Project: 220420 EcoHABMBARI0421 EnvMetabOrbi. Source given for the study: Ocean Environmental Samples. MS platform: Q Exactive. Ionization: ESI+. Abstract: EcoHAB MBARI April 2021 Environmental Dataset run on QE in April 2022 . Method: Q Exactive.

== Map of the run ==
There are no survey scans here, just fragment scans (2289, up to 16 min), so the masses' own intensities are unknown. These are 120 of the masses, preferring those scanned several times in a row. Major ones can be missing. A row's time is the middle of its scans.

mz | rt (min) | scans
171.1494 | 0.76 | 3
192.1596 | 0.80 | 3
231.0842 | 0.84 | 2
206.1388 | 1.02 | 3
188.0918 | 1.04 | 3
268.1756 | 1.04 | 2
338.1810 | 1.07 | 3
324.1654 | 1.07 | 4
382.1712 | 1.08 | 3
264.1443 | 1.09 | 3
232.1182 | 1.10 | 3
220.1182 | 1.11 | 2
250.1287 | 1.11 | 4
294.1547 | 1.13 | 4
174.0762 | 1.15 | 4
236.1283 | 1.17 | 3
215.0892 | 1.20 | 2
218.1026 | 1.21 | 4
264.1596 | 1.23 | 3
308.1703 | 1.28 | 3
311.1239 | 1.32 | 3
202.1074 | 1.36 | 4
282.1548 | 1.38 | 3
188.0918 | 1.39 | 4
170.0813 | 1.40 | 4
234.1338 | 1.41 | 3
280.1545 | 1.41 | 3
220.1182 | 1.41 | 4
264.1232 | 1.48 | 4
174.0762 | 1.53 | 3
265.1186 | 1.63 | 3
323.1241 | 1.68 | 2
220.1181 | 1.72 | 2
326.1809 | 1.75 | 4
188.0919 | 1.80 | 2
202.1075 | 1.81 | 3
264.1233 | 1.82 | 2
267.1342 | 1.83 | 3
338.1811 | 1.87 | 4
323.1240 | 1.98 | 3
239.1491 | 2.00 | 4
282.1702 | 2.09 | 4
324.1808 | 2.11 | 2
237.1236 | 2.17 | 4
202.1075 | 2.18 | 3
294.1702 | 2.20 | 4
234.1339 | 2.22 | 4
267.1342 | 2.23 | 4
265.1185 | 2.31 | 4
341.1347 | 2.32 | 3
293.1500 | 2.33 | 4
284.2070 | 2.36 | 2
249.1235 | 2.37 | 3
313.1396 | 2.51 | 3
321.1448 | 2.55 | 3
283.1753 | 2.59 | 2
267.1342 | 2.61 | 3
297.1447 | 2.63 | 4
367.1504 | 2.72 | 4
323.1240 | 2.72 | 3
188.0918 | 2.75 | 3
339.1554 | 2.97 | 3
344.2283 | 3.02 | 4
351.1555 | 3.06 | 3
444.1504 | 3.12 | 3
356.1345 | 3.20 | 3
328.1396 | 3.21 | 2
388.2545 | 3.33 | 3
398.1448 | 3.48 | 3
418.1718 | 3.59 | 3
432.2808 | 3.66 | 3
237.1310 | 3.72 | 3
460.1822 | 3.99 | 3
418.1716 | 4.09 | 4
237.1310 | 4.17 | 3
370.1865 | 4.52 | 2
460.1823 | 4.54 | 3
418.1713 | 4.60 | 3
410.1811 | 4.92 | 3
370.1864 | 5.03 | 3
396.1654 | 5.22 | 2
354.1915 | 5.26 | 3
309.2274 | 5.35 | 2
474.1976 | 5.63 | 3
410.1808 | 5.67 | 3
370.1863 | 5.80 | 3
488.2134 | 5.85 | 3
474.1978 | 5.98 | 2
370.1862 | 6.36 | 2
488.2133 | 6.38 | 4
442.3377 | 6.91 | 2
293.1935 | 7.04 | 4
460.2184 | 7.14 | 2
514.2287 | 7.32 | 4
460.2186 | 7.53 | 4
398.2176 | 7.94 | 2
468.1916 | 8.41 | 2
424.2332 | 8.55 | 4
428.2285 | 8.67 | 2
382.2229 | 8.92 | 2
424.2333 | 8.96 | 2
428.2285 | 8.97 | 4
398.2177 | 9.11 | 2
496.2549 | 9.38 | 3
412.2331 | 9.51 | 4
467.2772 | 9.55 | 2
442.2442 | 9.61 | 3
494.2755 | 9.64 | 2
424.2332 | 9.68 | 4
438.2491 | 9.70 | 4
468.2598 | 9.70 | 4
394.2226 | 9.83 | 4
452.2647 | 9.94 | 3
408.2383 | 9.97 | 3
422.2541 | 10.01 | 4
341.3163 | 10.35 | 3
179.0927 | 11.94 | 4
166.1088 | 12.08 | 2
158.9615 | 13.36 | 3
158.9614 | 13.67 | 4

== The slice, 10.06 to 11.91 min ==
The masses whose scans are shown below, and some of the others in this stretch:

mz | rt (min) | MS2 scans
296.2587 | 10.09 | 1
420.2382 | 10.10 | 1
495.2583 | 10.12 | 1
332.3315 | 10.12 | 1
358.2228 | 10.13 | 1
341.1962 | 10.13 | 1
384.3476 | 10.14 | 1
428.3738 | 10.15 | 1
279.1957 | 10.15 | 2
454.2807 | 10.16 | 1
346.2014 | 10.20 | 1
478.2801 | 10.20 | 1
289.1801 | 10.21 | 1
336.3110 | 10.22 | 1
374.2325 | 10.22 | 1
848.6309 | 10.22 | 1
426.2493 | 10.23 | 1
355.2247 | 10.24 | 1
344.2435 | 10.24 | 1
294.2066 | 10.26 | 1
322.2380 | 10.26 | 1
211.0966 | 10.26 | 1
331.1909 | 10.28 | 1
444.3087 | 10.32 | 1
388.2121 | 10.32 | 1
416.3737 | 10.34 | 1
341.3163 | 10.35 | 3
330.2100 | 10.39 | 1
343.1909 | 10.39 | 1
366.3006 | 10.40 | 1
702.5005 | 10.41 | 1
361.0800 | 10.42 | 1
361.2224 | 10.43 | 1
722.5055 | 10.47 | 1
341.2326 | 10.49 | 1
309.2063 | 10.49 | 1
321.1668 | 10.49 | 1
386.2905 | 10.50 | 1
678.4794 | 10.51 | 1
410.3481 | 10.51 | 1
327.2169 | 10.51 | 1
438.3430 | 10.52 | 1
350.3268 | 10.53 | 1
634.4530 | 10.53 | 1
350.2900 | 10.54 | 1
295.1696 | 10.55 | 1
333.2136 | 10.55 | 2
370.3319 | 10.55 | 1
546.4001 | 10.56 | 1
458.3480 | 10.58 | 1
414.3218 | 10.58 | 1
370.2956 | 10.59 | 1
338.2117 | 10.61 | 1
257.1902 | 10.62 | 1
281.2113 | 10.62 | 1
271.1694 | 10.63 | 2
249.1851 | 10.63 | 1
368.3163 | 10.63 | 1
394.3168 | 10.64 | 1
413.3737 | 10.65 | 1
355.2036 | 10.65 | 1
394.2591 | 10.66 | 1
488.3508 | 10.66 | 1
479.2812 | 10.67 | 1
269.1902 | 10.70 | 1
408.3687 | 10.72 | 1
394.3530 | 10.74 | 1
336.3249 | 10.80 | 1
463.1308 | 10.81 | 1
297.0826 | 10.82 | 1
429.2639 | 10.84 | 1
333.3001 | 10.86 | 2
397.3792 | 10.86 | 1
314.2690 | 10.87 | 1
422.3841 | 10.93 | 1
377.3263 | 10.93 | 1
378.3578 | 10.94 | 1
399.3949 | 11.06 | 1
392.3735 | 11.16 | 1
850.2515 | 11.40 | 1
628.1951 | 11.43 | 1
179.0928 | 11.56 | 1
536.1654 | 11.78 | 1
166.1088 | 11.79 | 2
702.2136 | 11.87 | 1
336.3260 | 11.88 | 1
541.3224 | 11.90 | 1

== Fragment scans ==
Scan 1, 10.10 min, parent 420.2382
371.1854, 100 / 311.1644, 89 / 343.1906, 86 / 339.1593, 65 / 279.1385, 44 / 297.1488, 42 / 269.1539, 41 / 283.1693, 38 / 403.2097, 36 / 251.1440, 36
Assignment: Composition C23H34NO6+; not identified further. Estimated probability 0.97.
Assigned peaks:
  371.1854 = C22H27O5+
  343.1906 = C21H27O4+ loss of C2H7NO2
  339.1593 = C21H23O4+
  311.1644 = C20H23O3+
  283.1693 = C19H23O2+
  269.1539 = C18H21O2+

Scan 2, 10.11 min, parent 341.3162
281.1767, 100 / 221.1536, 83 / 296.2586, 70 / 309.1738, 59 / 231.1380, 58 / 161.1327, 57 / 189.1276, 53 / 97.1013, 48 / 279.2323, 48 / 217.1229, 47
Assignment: Precursor loses C2H7N to 296.2586. By mass alone: 97.1013 C7H13+. No formula scored well. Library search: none.

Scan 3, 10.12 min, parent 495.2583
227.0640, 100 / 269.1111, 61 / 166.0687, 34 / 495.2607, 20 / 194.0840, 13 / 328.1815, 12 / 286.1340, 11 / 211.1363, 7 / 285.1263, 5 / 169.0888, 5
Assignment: Ion formula probably C31H35N4S+. Estimated probability 0.75.
Assigned peaks:
  495.2607 = precursor
  328.1815 = C22H22N3+
  286.1340 = C19H16N3+
  269.1111 = C16H17N2S+
  227.0640 = C13H11N2S+
  194.0840 = C13H10N2+•
  166.0687 = C9H12NS+

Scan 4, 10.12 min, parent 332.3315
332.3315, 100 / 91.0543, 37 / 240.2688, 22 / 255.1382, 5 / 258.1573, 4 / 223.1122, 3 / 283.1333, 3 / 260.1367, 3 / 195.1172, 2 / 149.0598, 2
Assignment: [M]+ of C23H42N; a weak lead is dodecyl-[(4-ethylphenyl)methyl]-dimethylazanium, CCCCCCCCCCCC[N+](C)(C)Cc1ccc(CC)cc1 or something close to it. This scan alone may not settle the call. Estimated probability 0.67.
Assigned peaks:
  332.3315 = precursor
  240.2688 = C16H34N+ loss of C7H8
  91.0543 = C7H7+

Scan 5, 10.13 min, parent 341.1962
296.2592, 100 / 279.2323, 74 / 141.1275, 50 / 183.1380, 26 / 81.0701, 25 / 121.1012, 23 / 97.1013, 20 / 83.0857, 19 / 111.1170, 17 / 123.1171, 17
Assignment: Composition C18H29O6+; not identified further. This ion alone may not settle the call.

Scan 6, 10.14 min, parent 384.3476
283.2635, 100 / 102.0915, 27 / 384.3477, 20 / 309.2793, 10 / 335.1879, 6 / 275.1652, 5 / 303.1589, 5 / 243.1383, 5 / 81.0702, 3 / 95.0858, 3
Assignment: Ion formula probably C23H46NO3+. Estimated probability 0.85.
Assigned peaks:
  384.3477 = precursor
  309.2793 = C20H37O2+ loss of C3H9NO
  283.2635 = C18H35O2+
  102.0915 = C5H12NO+
Chance of each structure for C23H45NO3 [M+H]+:
  2-[2-hydroxyethyl(methyl)amino]ethyl (Z)-octadec-9-enoate, CCCCCCCCC=CCCCCCCCC(=O)OCCN(C)CCO (0.10)
  Serinolamide A, CCCCCCCCCCCCCC=CCCC(=O)N(C)C(CO)COC (0.03)
  none of these (0.87)

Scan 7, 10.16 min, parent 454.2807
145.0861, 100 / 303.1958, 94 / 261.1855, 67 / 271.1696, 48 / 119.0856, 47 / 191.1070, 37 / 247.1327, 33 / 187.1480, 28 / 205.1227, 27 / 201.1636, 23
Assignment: Ion formula probably C24H40NO7+. Estimated probability 0.55.
Assigned peaks:
  303.1958 = C19H27O3+
  261.1855 = C17H25O2+
  247.1327 = C15H19O3+
  205.1227 = C13H17O2+
  201.1636 = C15H21+
  191.1070 = C12H15O2+
  187.1480 = C14H19+
  145.0861 = C7H13O3+
  119.0856 = C9H11+

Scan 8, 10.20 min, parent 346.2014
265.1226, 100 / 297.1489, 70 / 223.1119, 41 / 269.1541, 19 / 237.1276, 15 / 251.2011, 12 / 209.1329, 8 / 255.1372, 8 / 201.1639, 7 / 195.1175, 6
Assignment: C20H28NO4+; most likely C20H24O4 as [M+NH4]+. No structure assigned. Estimated probability 0.99.
Assigned peaks:
  297.1489 = C19H21O3+
  269.1541 = C18H21O2+ loss of C2H7NO2
  265.1226 = C18H17O2+
  255.1372 = C17H19O2+ loss of C3H9NO2
  237.1276 = C17H17O+
  209.1329 = C16H17+
  201.1639 = C15H21+
  195.1175 = C15H15+

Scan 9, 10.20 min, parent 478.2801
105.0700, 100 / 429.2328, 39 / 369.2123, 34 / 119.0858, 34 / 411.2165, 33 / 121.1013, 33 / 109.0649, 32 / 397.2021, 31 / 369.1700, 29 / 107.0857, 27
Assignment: C26H40NO7+; most likely C26H36O7 as [M+NH4]+. No structure assigned. Estimated probability 0.97.
Assigned peaks:
  411.2165 = C25H31O5+
  397.2021 = C24H29O5+
  121.1013 = C9H13+
  119.0858 = C9H11+
  109.0649 = C7H9O+
  107.0857 = C8H11+
  105.0700 = C8H9+

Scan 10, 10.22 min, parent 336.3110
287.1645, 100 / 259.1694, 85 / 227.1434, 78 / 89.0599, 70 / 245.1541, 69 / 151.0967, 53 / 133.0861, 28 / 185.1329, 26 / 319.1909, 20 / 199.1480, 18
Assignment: Ion formula probably C18H42NO4+. This scan alone may not settle the call. Much of the strong signal is not assigned to this ion.

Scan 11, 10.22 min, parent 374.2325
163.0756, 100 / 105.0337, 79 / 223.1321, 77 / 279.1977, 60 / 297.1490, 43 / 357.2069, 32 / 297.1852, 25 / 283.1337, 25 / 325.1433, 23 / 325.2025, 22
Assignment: Ion formula probably C22H32NO4+. Estimated probability 0.84.
Assigned peaks:
  357.2069 = C22H29O4+ loss of NH3
  297.1852 = C20H25O2+ loss of C2H7NO2
  297.1490 = C19H21O3+
  279.1977 = C20H25N+•
  163.0756 = C10H11O2+
  105.0337 = C7H5O+

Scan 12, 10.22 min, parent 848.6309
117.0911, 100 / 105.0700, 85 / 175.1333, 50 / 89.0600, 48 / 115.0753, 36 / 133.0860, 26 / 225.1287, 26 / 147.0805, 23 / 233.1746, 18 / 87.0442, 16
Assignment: Likely CC(O)COC(C)COC(C)COC(C)COC(C)COC(C)COC(C)COC(C)COC(C)COC(C)COC(C)COC(C)COC(C)COC(C)CO (C42H86O15, [M+NH4]+). Estimated probability 0.73.
Assigned peaks:
  233.1746 = C12H25O4+
  175.1333 = C9H19O3+
  147.0805 = C10H11O+
  133.0860 = C6H13O3+
  117.0911 = C6H13O2+
  115.0753 = C6H11O2+
  105.0700 = C8H9+
  89.0600 = C4H9O2+ (*COC(C)CO)
  87.0442 = C4H7O2+
Chance of each structure for C42H86O15 [M+NH4]+:
  CC(O)COC(C)COC(C)COC(C)COC(C)COC(C)COC(C)COC(C)COC(C)COC(C)COC(C)COC(C)COC(C)COC(C)CO (0.73)
  OCCCOCCCOCCCOCCCOCCCOCCCOCCCOCCCOCCCOCCCOCCCOCCCOCCCOCCCO (0.05)
  none of these (0.22)

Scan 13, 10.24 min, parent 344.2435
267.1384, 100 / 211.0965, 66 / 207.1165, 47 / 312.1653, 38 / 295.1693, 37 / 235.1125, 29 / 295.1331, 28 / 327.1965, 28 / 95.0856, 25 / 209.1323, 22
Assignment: Ion formula probably C18H34NO5+. Much of the strong signal is not assigned to this ion.

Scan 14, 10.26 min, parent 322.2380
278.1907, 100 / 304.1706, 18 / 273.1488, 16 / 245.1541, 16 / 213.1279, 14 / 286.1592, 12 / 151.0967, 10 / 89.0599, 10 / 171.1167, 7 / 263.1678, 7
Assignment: C19H32NO3+; most likely C19H28O3 as [M+NH4]+. No structure assigned. Much of the strong signal is not assigned to this ion.

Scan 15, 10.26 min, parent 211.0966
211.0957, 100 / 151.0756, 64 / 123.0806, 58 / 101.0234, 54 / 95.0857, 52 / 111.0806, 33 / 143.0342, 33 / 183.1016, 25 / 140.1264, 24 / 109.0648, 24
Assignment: Composition C11H15O4+; not identified further. Estimated probability 1.00.
Assigned peaks:
  211.0957 = precursor
  183.1016 = C10H15O3+ loss of CO
  151.0756 = C9H11O2+ loss of C2H4O2
  143.0342 = C6H7O4+ loss of C5H8
  123.0806 = C8H11O+ loss of C3H4O3
  111.0806 = C7H11O+
  109.0648 = C7H9O+
  101.0234 = C4H5O3+
  95.0857 = C7H11+

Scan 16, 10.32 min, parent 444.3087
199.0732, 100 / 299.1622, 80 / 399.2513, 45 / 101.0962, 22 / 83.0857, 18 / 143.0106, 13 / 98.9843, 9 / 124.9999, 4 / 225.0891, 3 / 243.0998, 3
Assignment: C20H47NO7P+; most likely C20H43O7P as [M+NH4]+. No structure assigned. Estimated probability 0.85.
Assigned peaks:
  399.2513 = C18H40O7P+ loss of C2H7N
  299.1622 = C12H28O6P+
  199.0732 = C6H16O5P+
  143.0106 = C2H8O5P+
  101.0962 = C6H13O+
  98.9843 = H4O4P+
  83.0857 = C6H11+
Chance of each structure for C20H43O7P [M+NH4]+:
  CCCCCCOCCOP(=O)(OCCOCCCC)OCCOCCCC (in silico) (0.10)
  none of these (0.90)

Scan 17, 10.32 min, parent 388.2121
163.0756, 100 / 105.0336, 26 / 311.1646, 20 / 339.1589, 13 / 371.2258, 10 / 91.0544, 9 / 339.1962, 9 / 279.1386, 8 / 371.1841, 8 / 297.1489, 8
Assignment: C22H30NO5+; most likely C22H26O5 as [M+NH4]+. No structure assigned. Estimated probability 0.83.
Assigned peaks:
  339.1589 = C21H23O4+
  311.1646 = C20H23O3+ loss of C2H7NO2
  297.1489 = C19H21O3+ loss of C3H9NO2
  279.1386 = C19H19O2+
  163.0756 = C10H11O2+
  105.0336 = C7H5O+
  91.0544 = C7H7+

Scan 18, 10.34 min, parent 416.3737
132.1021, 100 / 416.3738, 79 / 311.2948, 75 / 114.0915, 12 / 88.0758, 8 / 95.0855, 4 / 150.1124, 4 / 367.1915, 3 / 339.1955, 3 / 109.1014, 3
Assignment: [M+H]+ of C24H49NO4; a weak lead is CCCCCCCCCCCCCCCCCC(=O)OCCN(CCO)CCO or something close to it. Estimated probability 0.62.
Assigned peaks:
  416.3738 = precursor
  311.2948 = C20H39O2+
  132.1021 = C6H14NO2+
  114.0915 = C6H12NO+
  95.0855 = C7H11+
  88.0758 = C4H10NO+

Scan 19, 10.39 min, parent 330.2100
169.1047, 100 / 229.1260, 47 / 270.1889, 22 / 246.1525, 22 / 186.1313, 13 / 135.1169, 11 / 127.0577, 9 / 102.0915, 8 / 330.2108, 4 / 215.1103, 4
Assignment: C17H32NO3S+; most likely C17H31NO3S as [M+H]+. No structure assigned. Estimated probability 0.92.
Assigned peaks:
  330.2108 = precursor
  270.1889 = C15H28NOS+ loss of C2H4O2
  246.1525 = C12H24NO2S+ loss of C5H8O
  229.1260 = C12H21O2S+
  186.1313 = C10H20NS+
  169.1047 = C10H17S+
  135.1169 = C10H15+
  127.0577 = C7H11S+
  102.0915 = C5H12NO+

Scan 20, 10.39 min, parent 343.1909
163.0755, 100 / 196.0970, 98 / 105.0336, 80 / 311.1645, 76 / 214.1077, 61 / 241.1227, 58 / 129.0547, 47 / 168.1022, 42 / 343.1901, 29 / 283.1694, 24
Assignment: C21H27O4+; most likely C21H26O4 as [M+H]+. No structure assigned. Estimated probability 0.88.
Assigned peaks:
  343.1901 = precursor
  311.1645 = C20H23O3+ loss of CH4O
  283.1694 = C19H23O2+ loss of C2H4O2
  241.1227 = C16H17O2+
  163.0755 = C10H11O2+
  129.0547 = C6H9O3+
  105.0336 = C7H5O+

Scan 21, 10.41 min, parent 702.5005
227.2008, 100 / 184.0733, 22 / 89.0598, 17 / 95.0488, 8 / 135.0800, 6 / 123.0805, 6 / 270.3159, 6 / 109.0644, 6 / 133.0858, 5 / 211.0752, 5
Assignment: [M+NH4]+ of C34H68O13; a weak lead is CCCCCCCCCCCC(=O)OCCOCCOCCOCCOCCOCCOCCOCCOCCOCCOCCO or something close to it. Estimated probability 0.66.
Assigned peaks:
  270.3159 = C18H40N+
  227.2008 = C14H27O2+
  211.0752 = C14H11O2+
  135.0800 = C9H11O+
  133.0858 = C6H13O3+
  123.0805 = C8H11O+
  109.0644 = C7H9O+
  95.0488 = C6H7O+
  89.0598 = C4H9O2+

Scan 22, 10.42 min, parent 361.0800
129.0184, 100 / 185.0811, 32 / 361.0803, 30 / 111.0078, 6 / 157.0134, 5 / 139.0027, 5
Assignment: By mass alone: 157.0134 C6H5O5+, 129.0184 C5H5O4+, 111.0078 C5H3O3+. Ranked ion formulas (unconfirmed): C14H18ClN2O7+ 0.33; C13H18N2O8P+ 0.33. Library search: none.

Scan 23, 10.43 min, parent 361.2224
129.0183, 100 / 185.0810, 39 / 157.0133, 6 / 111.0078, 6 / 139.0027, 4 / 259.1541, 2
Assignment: Neutral formula C18H32O7 ([M+H]+); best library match Tributyl citrate, SMILES O=C(CC(O)(CC(=O)OCCCC)C(=O)OCCCC)OCCCC. Regioisomers cannot be ruled out by MS2.
Assigned peaks:
  185.0810 = C9H13O4+
  157.0133 = C6H5O5+
  129.0183 = C5H5O4+
  111.0078 = C5H3O3+

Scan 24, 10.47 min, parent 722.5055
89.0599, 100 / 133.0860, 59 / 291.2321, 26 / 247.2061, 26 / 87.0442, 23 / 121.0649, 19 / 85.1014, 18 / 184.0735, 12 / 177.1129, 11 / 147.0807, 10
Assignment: [M+NH4]+ of C37H68O12; a weak lead is CCCCCCCCCc1ccc(OCCOCCOCCOCCOCCOCCOCCOCCOCCOCCOCCO)cc1 or something close to it. Estimated probability 0.52. Likely class: Phenol ethers.
Assigned peaks:
  291.2321 = C19H31O2+
  247.2061 = C17H27O+
  177.1129 = C8H17O4+
  147.0807 = C10H11O+
  133.0860 = C6H13O3+
  121.0649 = C8H9O+
  89.0599 = C4H9O2+
  87.0442 = C4H7O2+
  85.1014 = C6H13+
Chance of each structure for C37H68O12 [M+NH4]+:
  CCCCCCCCCc1ccc(OCCOCCOCCOCCOCCOCCOCCOCCOCCOCCOCCO)cc1 (0.34)
  CCCCCCC(C)(C)c1ccc(OCCOCCOCCOCCOCCOCCOCCOCCOCCOCCOCCO)cc1 (0.09)
  CCC(C)CCC(CC)c1ccc(OCCOCCOCCOCCOCCOCCOCCOCCOCCOCCOCCO)cc1 (0.04)
  none of these (0.53)

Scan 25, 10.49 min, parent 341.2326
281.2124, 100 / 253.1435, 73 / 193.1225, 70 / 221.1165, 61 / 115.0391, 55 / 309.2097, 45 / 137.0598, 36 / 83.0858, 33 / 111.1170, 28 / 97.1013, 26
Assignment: C19H33O5+; most likely C19H32O5 as [M+H]+. No structure assigned. Estimated probability 0.87.
Assigned peaks:
  281.2124 = C17H29O3+ loss of C2H4O2
  253.1435 = C14H21O4+ loss of C5H12O
  193.1225 = C12H17O2+
  137.0598 = C8H9O2+
  115.0391 = C5H7O3+
  111.1170 = C8H15+
  97.1013 = C7H13+
  83.0858 = C6H11+

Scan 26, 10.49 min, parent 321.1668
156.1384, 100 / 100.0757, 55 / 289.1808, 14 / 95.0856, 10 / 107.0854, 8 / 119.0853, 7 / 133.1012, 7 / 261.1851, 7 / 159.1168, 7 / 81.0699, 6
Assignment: By mass alone: 159.1168 C12H15+, 156.1384 C9H18NO+, 133.1012 C10H13+, 119.0853 C9H11+, 107.0854 C8H11+, 100.0757 C5H10NO+, 95.0856 C7H11+, 81.0699 C6H9+. Ranked ion formulas (unconfirmed): C14H29N2O2S2+ 0.12. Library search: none.

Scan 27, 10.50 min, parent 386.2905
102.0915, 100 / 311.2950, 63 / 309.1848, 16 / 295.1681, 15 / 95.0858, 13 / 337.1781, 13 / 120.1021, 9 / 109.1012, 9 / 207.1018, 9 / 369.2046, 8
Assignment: Composition C21H40NO5+; not identified further. Estimated probability 0.90.
Assigned peaks:
  311.2950 = C20H39O2+ loss of CHNO3
  207.1018 = C12H15O3+
  120.1021 = C5H14NO2+
  109.1012 = C8H13+
  102.0915 = C5H12NO+
  95.0858 = C7H11+
Chance of each structure for C21H36O5 [M+NH4]+:
  Carboprost, CCCCCC(C)(O)C=CC1C(O)CC(O)C1CC=CCCCC(=O)O (0.24)
  Beta-Cortol, CC12CCC(O)CC1CCC1C2C(O)CC2(C)C1CCC2(O)C(O)CO (0.04)
  none of these (0.72)

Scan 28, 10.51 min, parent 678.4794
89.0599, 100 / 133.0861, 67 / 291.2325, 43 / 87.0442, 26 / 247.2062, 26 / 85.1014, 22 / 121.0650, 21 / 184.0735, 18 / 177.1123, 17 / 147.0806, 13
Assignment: [M+NH4]+ of C35H64O11; a weak lead is CCCCCCCCCc1ccc(OCCOCCOCCOCCOCCOCCOCCOCCOCCOCCO)cc1 or something close to it. Estimated probability 0.52.
Assigned peaks:
  291.2325 = C19H31O2+
  247.2062 = C17H27O+
  177.1123 = C8H17O4+
  147.0806 = C10H11O+
  133.0861 = C6H13O3+
  121.0650 = C8H9O+
  89.0599 = C4H9O2+
  87.0442 = C4H7O2+
  85.1014 = C6H13+
Chance of each structure for C35H64O11 [M+NH4]+:
  CCCCCCCCCc1ccc(OCCOCCOCCOCCOCCOCCOCCOCCOCCOCCO)cc1 (0.17)
  CCCCCCC(C)(C)c1ccc(OCCOCCOCCOCCOCCOCCOCCOCCOCCOCCO)cc1 (0.14)
  CC(C)CC(C)CC(C)c1ccc(OCCOCCOCCOCCOCCOCCOCCOCCOCCOCCO)cc1 (0.06)
  none of these (0.63)

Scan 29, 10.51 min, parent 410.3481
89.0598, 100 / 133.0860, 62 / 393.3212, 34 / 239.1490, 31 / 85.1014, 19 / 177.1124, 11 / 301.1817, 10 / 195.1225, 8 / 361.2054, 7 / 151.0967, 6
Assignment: [M+NH4]+ of C21H44O6; a weak lead is 2-[2-[2-[2-(2-undecoxyethoxy)ethoxy]ethoxy]ethoxy]ethanol, CCCCCCCCCCCOCCOCCOCCOCCOCCO or something close to it. Estimated probability 0.63.
Assigned peaks:
  393.3212 = C21H45O6+ loss of NH3
  239.1490 = C10H23O6+
  195.1225 = C8H19O5+
  151.0967 = C6H15O4+
  85.1014 = C6H13+

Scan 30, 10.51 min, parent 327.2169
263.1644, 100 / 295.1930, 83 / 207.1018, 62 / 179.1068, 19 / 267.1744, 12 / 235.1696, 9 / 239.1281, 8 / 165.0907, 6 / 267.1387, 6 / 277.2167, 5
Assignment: Ion formula probably C18H31O5+.

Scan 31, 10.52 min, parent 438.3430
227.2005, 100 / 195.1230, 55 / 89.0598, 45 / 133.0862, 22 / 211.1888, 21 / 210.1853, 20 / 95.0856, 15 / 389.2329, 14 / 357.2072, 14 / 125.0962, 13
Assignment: [M+NH4]+ of C22H44O7; a weak lead is CCCCCCCCCCCC(=O)OCCOCCOCCOCCOCCO or something close to it. This scan alone may not settle the call. Estimated probability 0.50.
Assigned peaks:
  227.2005 = C14H27O2+
  210.1853 = C13H24NO+
  195.1230 = C8H19O5+
  133.0862 = C6H13O3+
  125.0962 = C8H13O+
  95.0856 = C7H11+
  89.0598 = C4H9O2+
Chance of each structure for C22H44O7 [M+NH4]+:
  CCCCCCCCCCCC(=O)OCCOCCOCCOCCOCCO (0.31)
  none of these (0.69)

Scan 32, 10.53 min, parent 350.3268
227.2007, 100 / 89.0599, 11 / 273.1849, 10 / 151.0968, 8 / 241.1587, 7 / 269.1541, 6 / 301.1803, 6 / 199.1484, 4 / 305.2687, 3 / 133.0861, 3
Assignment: Ion formula probably C19H44NO4+. This scan alone may not settle the call. Much of the strong signal is not assigned to this ion.

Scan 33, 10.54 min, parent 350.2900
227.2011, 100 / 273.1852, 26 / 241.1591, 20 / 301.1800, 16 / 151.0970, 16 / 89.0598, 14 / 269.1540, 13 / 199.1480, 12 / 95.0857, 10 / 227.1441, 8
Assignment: Ion formula probably C18H40NO5+. This spectrum alone may not be enough to confirm it. Much of the strong signal is not assigned to this ion.

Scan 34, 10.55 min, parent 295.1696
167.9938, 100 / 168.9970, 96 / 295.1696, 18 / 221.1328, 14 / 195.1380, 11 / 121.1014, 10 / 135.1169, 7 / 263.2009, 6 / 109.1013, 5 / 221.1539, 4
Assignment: Ion formula probably C20H23O2+. This spectrum alone may not be enough to confirm it. Much of the strong signal is not assigned to this ion.

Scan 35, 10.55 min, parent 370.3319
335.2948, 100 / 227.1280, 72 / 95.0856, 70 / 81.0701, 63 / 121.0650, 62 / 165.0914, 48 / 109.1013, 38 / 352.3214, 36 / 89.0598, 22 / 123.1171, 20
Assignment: Composition C22H44NO3+; not identified further. Estimated probability 0.99.
Assigned peaks:
  352.3214 = C22H42NO2+ loss of H2O
  335.2948 = C22H39O2+ loss of H2O + NH3
  165.0914 = C10H13O2+
  123.1171 = C9H15+
  121.0650 = C8H9O+
  109.1013 = C8H13+
  95.0856 = C7H11+
  81.0701 = C6H9+

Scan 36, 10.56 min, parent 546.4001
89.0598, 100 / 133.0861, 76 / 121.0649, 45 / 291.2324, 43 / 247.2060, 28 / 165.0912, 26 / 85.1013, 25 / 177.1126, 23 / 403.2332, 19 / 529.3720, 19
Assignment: [M+NH4]+ of C29H52O8; a weak lead is CCCCCCCCCc1ccc(OCCOCCOCCOCCOCCOCCOCCO)cc1 or something close to it. Estimated probability 0.52. Likely class: Benzene and substituted derivatives.
Assigned peaks:
  403.2332 = C20H35O8+
  291.2324 = C19H31O2+
  247.2060 = C17H27O+
  165.0912 = C10H13O2+
  121.0649 = C8H9O+
  85.1013 = C6H13+
Chance of each structure for C29H52O8 [M+NH4]+:
  CCCCCCCCCc1ccc(OCCOCCOCCOCCOCCOCCOCCO)cc1 (0.22)
  CCCCCCC(C)(C)c1ccc(OCCOCCOCCOCCOCCOCCOCCO)cc1 (0.18)
  none of these (0.60)

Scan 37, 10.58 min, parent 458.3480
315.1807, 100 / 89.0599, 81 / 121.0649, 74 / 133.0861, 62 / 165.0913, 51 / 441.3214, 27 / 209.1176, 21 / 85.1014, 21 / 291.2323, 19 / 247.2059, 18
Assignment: C25H48NO6+; most likely C25H44O6 as [M+NH4]+. No structure assigned. Estimated probability 1.00.
Assigned peaks:
  441.3214 = C25H45O6+ loss of NH3
  315.1807 = C16H27O6+
  247.2059 = C17H27O+
  209.1176 = C12H17O3+
  165.0913 = C10H13O2+
  121.0649 = C8H9O+
  85.1014 = C6H13+
Chance of each structure for C25H44O6 [M+NH4]+:
  CCCCCCC(C)(C)c1ccc(OCCOCCOCCOCCOCCO)cc1 (0.28)
  CCCCCCCCCc1ccc(OCCOCCOCCOCCOCCO)cc1 (0.14)
  none of these (0.58)

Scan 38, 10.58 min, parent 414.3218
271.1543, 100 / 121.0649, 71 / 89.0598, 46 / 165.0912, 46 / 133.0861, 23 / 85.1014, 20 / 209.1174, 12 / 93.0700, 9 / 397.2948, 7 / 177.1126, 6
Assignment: C23H44NO5+; most likely C23H40O5 as [M+NH4]+. No structure assigned. Estimated probability 1.00.
Assigned peaks:
  397.2948 = C23H41O5+ loss of NH3
  271.1543 = C14H23O5+
  209.1174 = C12H17O3+
  165.0912 = C10H13O2+
  121.0649 = C8H9O+
  93.0700 = C7H9+
  85.1014 = C6H13+

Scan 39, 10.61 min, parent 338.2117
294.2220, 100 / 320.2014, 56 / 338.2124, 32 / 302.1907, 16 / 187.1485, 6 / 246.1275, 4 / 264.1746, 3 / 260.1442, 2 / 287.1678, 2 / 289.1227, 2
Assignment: Composition C22H28NO2+; not identified further. Estimated probability 1.00.
Assigned peaks:
  338.2124 = precursor
  320.2014 = C22H26NO+ loss of H2O
  302.1907 = C22H24N+ loss of 2 H2O
  294.2220 = C21H28N+ loss of CO2
  187.1485 = C14H19+

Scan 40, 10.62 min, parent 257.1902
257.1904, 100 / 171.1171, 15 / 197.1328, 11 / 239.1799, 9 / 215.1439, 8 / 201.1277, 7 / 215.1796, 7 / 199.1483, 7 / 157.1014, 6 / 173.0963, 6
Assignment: Composition C18H25O+; not identified further. Estimated probability 0.99.
Assigned peaks:
  257.1904 = precursor
  239.1799 = C18H23+ loss of H2O
  215.1796 = C16H23+ loss of C2H2O
  215.1439 = C15H19O+ loss of C3H6
  201.1277 = C14H17O+ loss of C4H8
  199.1483 = C15H19+ loss of C3H6O
  197.1328 = C15H17+ loss of C3H8O
  173.0963 = C12H13O+ loss of C6H12
  171.1171 = C13H15+ loss of C5H10O
  157.1014 = C12H13+
Chance of each structure for C18H26O2 [M+H-H2O]+:
  CC(=O)C=CC=C(C)C=CC1=C(C)C(O)CCC1(C)C (0.22)
  CC(=O)C=CC=C(C)C=CC1=C(C)CCC(O)C1(C)C (in silico) (0.05)
  CC(=O)C=CC=C(C)C=CC1C(C)=CC(O)CC1(C)C (0.03)
  none of these (0.70)

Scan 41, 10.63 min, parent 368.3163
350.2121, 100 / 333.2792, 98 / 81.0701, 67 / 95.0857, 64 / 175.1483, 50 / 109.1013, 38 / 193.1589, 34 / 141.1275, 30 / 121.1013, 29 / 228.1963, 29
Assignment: Composition C22H42NO3+; not identified further. Estimated probability 0.99.
Assigned peaks:
  333.2792 = C22H37O2+ loss of H2O + NH3
  228.1963 = C13H26NO2+
  193.1589 = C13H21O+
  175.1483 = C13H19+
  141.1275 = C9H17O+
  121.1013 = C9H13+
  109.1013 = C8H13+
  95.0857 = C7H11+
  81.0701 = C6H9+

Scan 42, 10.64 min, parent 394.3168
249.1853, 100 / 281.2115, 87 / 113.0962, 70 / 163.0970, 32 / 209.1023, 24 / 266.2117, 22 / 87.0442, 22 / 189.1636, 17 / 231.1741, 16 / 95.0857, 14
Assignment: C20H44NO6+; most likely C20H40O6 as [M+NH4]+. No structure assigned. This scan alone may not settle the call. Estimated probability 0.88.
Assigned peaks:
  281.2115 = C17H29O3+
  209.1023 = C8H17O6+
  189.1636 = C14H21+
  163.0970 = C7H15O4+
  113.0962 = C7H13O+
  95.0857 = C7H11+
  87.0442 = C4H7O2+
Chance of each structure for C20H40O6 [M+NH4]+:
  2-[2-[2-(2-hydroxyethoxy)ethoxy]ethoxy]ethyl dodecanoate, CCCCCCCCCCCC(=O)OCCOCCOCCOCCO (0.22)
  none of these (0.78)

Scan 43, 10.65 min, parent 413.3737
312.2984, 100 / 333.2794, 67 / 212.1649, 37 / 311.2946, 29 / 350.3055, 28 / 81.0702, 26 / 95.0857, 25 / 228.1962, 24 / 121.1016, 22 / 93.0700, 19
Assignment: By mass alone: 121.1016 C9H13+, 95.0857 C7H11+, 93.0700 C7H9+, 81.0702 C6H9+. No formula scored well. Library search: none.

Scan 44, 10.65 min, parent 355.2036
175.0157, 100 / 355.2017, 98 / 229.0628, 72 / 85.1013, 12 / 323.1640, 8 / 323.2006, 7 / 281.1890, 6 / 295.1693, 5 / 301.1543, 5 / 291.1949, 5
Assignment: C19H32O4P+; most likely C19H31O4P as [M+H]+. No structure assigned. Estimated probability 0.89.
Assigned peaks:
  355.2017 = precursor
  229.0628 = C10H14O4P+
  175.0157 = C6H8O4P+
  85.1013 = C6H13+

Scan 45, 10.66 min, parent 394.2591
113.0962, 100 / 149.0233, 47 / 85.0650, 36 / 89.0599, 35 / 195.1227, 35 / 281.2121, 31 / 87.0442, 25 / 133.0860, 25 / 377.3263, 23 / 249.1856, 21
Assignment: C22H36NO5+; most likely C22H32O5 as [M+NH4]+. No structure assigned. Estimated probability 0.83.
Assigned peaks:
  281.2121 = C17H29O3+
  249.1856 = C16H25O2+
  195.1227 = C8H19O5+
  149.0233 = C8H5O3+
  113.0962 = C7H13O+
  87.0442 = C4H7O2+
  85.0650 = C5H9O+

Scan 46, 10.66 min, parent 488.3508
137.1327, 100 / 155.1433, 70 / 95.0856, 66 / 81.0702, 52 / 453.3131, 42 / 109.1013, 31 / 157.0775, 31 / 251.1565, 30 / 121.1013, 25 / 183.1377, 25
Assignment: Precursor loses H2O + NH3 to 453.3131. By mass alone: 155.1433 C10H19O+, 137.1327 C10H17+, 121.1013 C9H13+, 109.1013 C8H13+, 95.0856 C7H11+, 81.0702 C6H9+. Ranked ion formulas (unconfirmed): C27H51ClNO4+ 0.10. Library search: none.

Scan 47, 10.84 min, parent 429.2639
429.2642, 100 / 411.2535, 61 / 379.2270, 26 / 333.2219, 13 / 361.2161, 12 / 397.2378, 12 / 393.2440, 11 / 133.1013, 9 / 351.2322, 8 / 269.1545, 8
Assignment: Composition C26H37O5+; not identified further. Estimated probability 0.99.
Assigned peaks:
  429.2642 = precursor
  411.2535 = C26H35O4+ loss of H2O
  397.2378 = C25H33O4+ loss of CH4O
  393.2440 = C26H33O3+ loss of 2 H2O
  379.2270 = C25H31O3+
  361.2161 = C25H29O2+
  351.2322 = C24H31O2+ loss of C2H6O3
  333.2219 = C24H29O+
  269.1545 = C18H21O2+
  133.1013 = C10H13+

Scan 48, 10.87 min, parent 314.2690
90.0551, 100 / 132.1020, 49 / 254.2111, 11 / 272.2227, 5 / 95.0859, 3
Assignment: C18H36NO3+; most likely C18H35NO3 as [M+H]+. No structure assigned. Estimated probability 0.96.
Assigned peaks:
  272.2227 = C15H30NO3+ loss of C3H6
  254.2111 = C15H28NO2+ loss of C3H8O
  132.1020 = C6H14NO2+
  90.0551 = C3H8NO2+

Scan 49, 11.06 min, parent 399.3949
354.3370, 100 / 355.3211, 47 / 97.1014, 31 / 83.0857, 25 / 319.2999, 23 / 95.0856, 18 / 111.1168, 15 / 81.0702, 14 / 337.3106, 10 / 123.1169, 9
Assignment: Precursor loses C2H7N to 354.3370. By mass alone: 123.1169 C9H15+, 111.1168 C8H15+, 97.1014 C7H13+, 95.0856 C7H11+, 83.0857 C6H11+, 81.0702 C6H9+. No formula scored well. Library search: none.

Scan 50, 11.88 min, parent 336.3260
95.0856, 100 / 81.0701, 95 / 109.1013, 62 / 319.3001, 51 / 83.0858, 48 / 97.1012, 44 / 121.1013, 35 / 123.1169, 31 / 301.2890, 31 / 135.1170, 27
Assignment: Composition C22H42NO+; not identified further. Estimated probability 0.99.
Assigned peaks:
  319.3001 = C22H39O+ loss of NH3
  301.2890 = C22H37+ loss of H2O + NH3
  135.1170 = C10H15+
  123.1169 = C9H15+
  121.1013 = C9H13+
  109.1013 = C8H13+
  97.1012 = C7H13+
  95.0856 = C7H11+
  83.0858 = C6H11+
  81.0701 = C6H9+

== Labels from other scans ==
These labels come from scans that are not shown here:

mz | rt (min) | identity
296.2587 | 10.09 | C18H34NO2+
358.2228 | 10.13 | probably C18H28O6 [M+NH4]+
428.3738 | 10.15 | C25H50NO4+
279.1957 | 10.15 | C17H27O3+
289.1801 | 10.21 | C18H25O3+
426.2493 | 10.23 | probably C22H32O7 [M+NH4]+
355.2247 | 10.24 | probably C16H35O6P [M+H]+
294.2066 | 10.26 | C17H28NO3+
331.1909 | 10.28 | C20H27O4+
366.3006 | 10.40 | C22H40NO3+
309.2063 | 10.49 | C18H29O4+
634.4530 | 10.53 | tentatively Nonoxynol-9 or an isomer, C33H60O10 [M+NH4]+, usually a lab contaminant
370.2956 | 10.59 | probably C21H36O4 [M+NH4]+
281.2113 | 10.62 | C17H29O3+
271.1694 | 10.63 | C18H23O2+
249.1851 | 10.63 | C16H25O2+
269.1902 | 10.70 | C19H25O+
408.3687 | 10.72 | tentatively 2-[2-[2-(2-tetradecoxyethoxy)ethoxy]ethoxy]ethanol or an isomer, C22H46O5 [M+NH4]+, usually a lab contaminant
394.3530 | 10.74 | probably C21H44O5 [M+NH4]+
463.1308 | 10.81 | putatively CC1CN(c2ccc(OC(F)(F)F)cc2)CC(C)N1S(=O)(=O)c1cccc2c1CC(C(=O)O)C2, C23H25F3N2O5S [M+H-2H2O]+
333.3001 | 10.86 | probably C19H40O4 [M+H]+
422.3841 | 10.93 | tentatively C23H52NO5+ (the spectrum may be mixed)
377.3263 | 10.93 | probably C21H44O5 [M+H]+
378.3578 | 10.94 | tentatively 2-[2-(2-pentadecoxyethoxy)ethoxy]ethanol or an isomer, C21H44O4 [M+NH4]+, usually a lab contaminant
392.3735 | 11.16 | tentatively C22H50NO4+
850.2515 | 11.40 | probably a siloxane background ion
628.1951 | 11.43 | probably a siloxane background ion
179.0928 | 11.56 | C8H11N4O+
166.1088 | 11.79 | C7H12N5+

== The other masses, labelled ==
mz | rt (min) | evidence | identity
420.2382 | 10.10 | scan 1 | C23H34NO6+
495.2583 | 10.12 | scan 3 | tentatively C31H35N4S+
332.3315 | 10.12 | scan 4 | tentatively dodecyl-[(4-ethylphenyl)methyl]-dimethylazanium or an isomer, C23H42N [M]+, usually a lab contaminant
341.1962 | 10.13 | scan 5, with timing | probably [M+H]+ of the molecule that gives 358.2228 (C18H28O6)
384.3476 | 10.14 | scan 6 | tentatively C23H46NO3+
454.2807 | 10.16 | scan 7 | tentatively C24H40NO7+
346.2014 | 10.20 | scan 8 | probably C20H24O4 [M+NH4]+
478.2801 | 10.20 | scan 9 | probably C26H36O7 [M+NH4]+
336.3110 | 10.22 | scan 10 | tentatively C18H42NO4+ (the spectrum may be mixed)
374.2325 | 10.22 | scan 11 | tentatively C22H32NO4+
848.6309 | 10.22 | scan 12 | likely CC(O)COC(C)COC(C)COC(C)COC(C)COC(C)COC(C)COC(C)COC(C)COC(C)COC(C)COC(C)COC(C)COC(C)CO, C42H86O15 [M+NH4]+, usually a lab contaminant
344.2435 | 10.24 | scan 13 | tentatively C18H34NO5+ (the spectrum may be mixed)
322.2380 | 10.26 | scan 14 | probably C19H28O3 [M+NH4]+ (the spectrum may be mixed)
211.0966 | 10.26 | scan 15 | C11H15O4+
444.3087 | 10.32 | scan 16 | probably C20H43O7P [M+NH4]+
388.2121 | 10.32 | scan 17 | probably C22H26O5 [M+NH4]+
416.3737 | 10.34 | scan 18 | tentatively CCCCCCCCCCCCCCCCCC(=O)OCCN(CCO)CCO or an isomer, C24H49NO4 [M+H]+, usually a lab contaminant
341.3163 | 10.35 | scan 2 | unknown
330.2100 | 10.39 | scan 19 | probably C17H31NO3S [M+H]+
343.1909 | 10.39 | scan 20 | probably C21H26O4 [M+H]+
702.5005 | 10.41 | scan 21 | tentatively CCCCCCCCCCCC(=O)OCCOCCOCCOCCOCCOCCOCCOCCOCCOCCOCCO or an isomer, C34H68O13 [M+NH4]+, usually a lab contaminant
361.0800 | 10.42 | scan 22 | unknown
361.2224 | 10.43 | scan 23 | putatively Tributyl citrate, C18H32O7 [M+H]+, usually a lab contaminant
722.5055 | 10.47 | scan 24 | tentatively CCCCCCCCCc1ccc(OCCOCCOCCOCCOCCOCCOCCOCCOCCOCCOCCO)cc1 or an isomer, C37H68O12 [M+NH4]+, usually a lab contaminant
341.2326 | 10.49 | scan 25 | probably C19H32O5 [M+H]+
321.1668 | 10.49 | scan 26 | unknown
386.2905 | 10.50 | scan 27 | C21H40NO5+
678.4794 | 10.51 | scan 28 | tentatively CCCCCCCCCc1ccc(OCCOCCOCCOCCOCCOCCOCCOCCOCCOCCO)cc1 or an isomer, C35H64O11 [M+NH4]+, usually a lab contaminant
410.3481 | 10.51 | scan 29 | tentatively 2-[2-[2-[2-(2-undecoxyethoxy)ethoxy]ethoxy]ethoxy]ethanol or an isomer, C21H44O6 [M+NH4]+, usually a lab contaminant
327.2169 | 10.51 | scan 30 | tentatively C18H31O5+
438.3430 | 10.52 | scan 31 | tentatively CCCCCCCCCCCC(=O)OCCOCCOCCOCCOCCO or an isomer, C22H44O7 [M+NH4]+, usually a lab contaminant
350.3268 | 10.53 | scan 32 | tentatively C19H44NO4+ (the spectrum may be mixed)
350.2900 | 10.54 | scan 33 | tentatively C18H40NO5+ (the spectrum may be mixed)
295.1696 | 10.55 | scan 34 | tentatively C20H23O2+ (the spectrum may be mixed)
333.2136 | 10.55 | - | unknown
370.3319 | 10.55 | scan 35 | C22H44NO3+
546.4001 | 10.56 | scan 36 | tentatively CCCCCCCCCc1ccc(OCCOCCOCCOCCOCCOCCOCCO)cc1 or an isomer, C29H52O8 [M+NH4]+, usually a lab contaminant
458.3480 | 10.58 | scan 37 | probably C25H44O6 [M+NH4]+
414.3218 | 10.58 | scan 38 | probably C23H40O5 [M+NH4]+
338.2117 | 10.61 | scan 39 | C22H28NO2+
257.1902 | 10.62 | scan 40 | C18H25O+
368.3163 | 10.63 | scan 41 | C22H42NO3+
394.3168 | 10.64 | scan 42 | probably C20H40O6 [M+NH4]+
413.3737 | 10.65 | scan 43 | unknown
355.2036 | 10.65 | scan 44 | probably C19H31O4P [M+H]+
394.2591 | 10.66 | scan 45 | probably C22H32O5 [M+NH4]+
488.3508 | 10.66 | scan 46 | unknown
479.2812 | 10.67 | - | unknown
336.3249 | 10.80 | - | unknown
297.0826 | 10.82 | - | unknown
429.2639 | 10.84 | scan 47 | C26H37O5+
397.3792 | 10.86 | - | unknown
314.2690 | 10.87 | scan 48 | probably C18H35NO3 [M+H]+
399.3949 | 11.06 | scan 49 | unknown
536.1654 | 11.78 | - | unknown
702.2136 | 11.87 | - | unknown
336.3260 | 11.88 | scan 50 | C22H42NO+
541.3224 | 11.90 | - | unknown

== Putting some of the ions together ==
- At 10.13 min, 2 masses probably come from one molecule, C18H28O6: 358.2228 [M+NH4]+ and 341.1962 [M+H]+.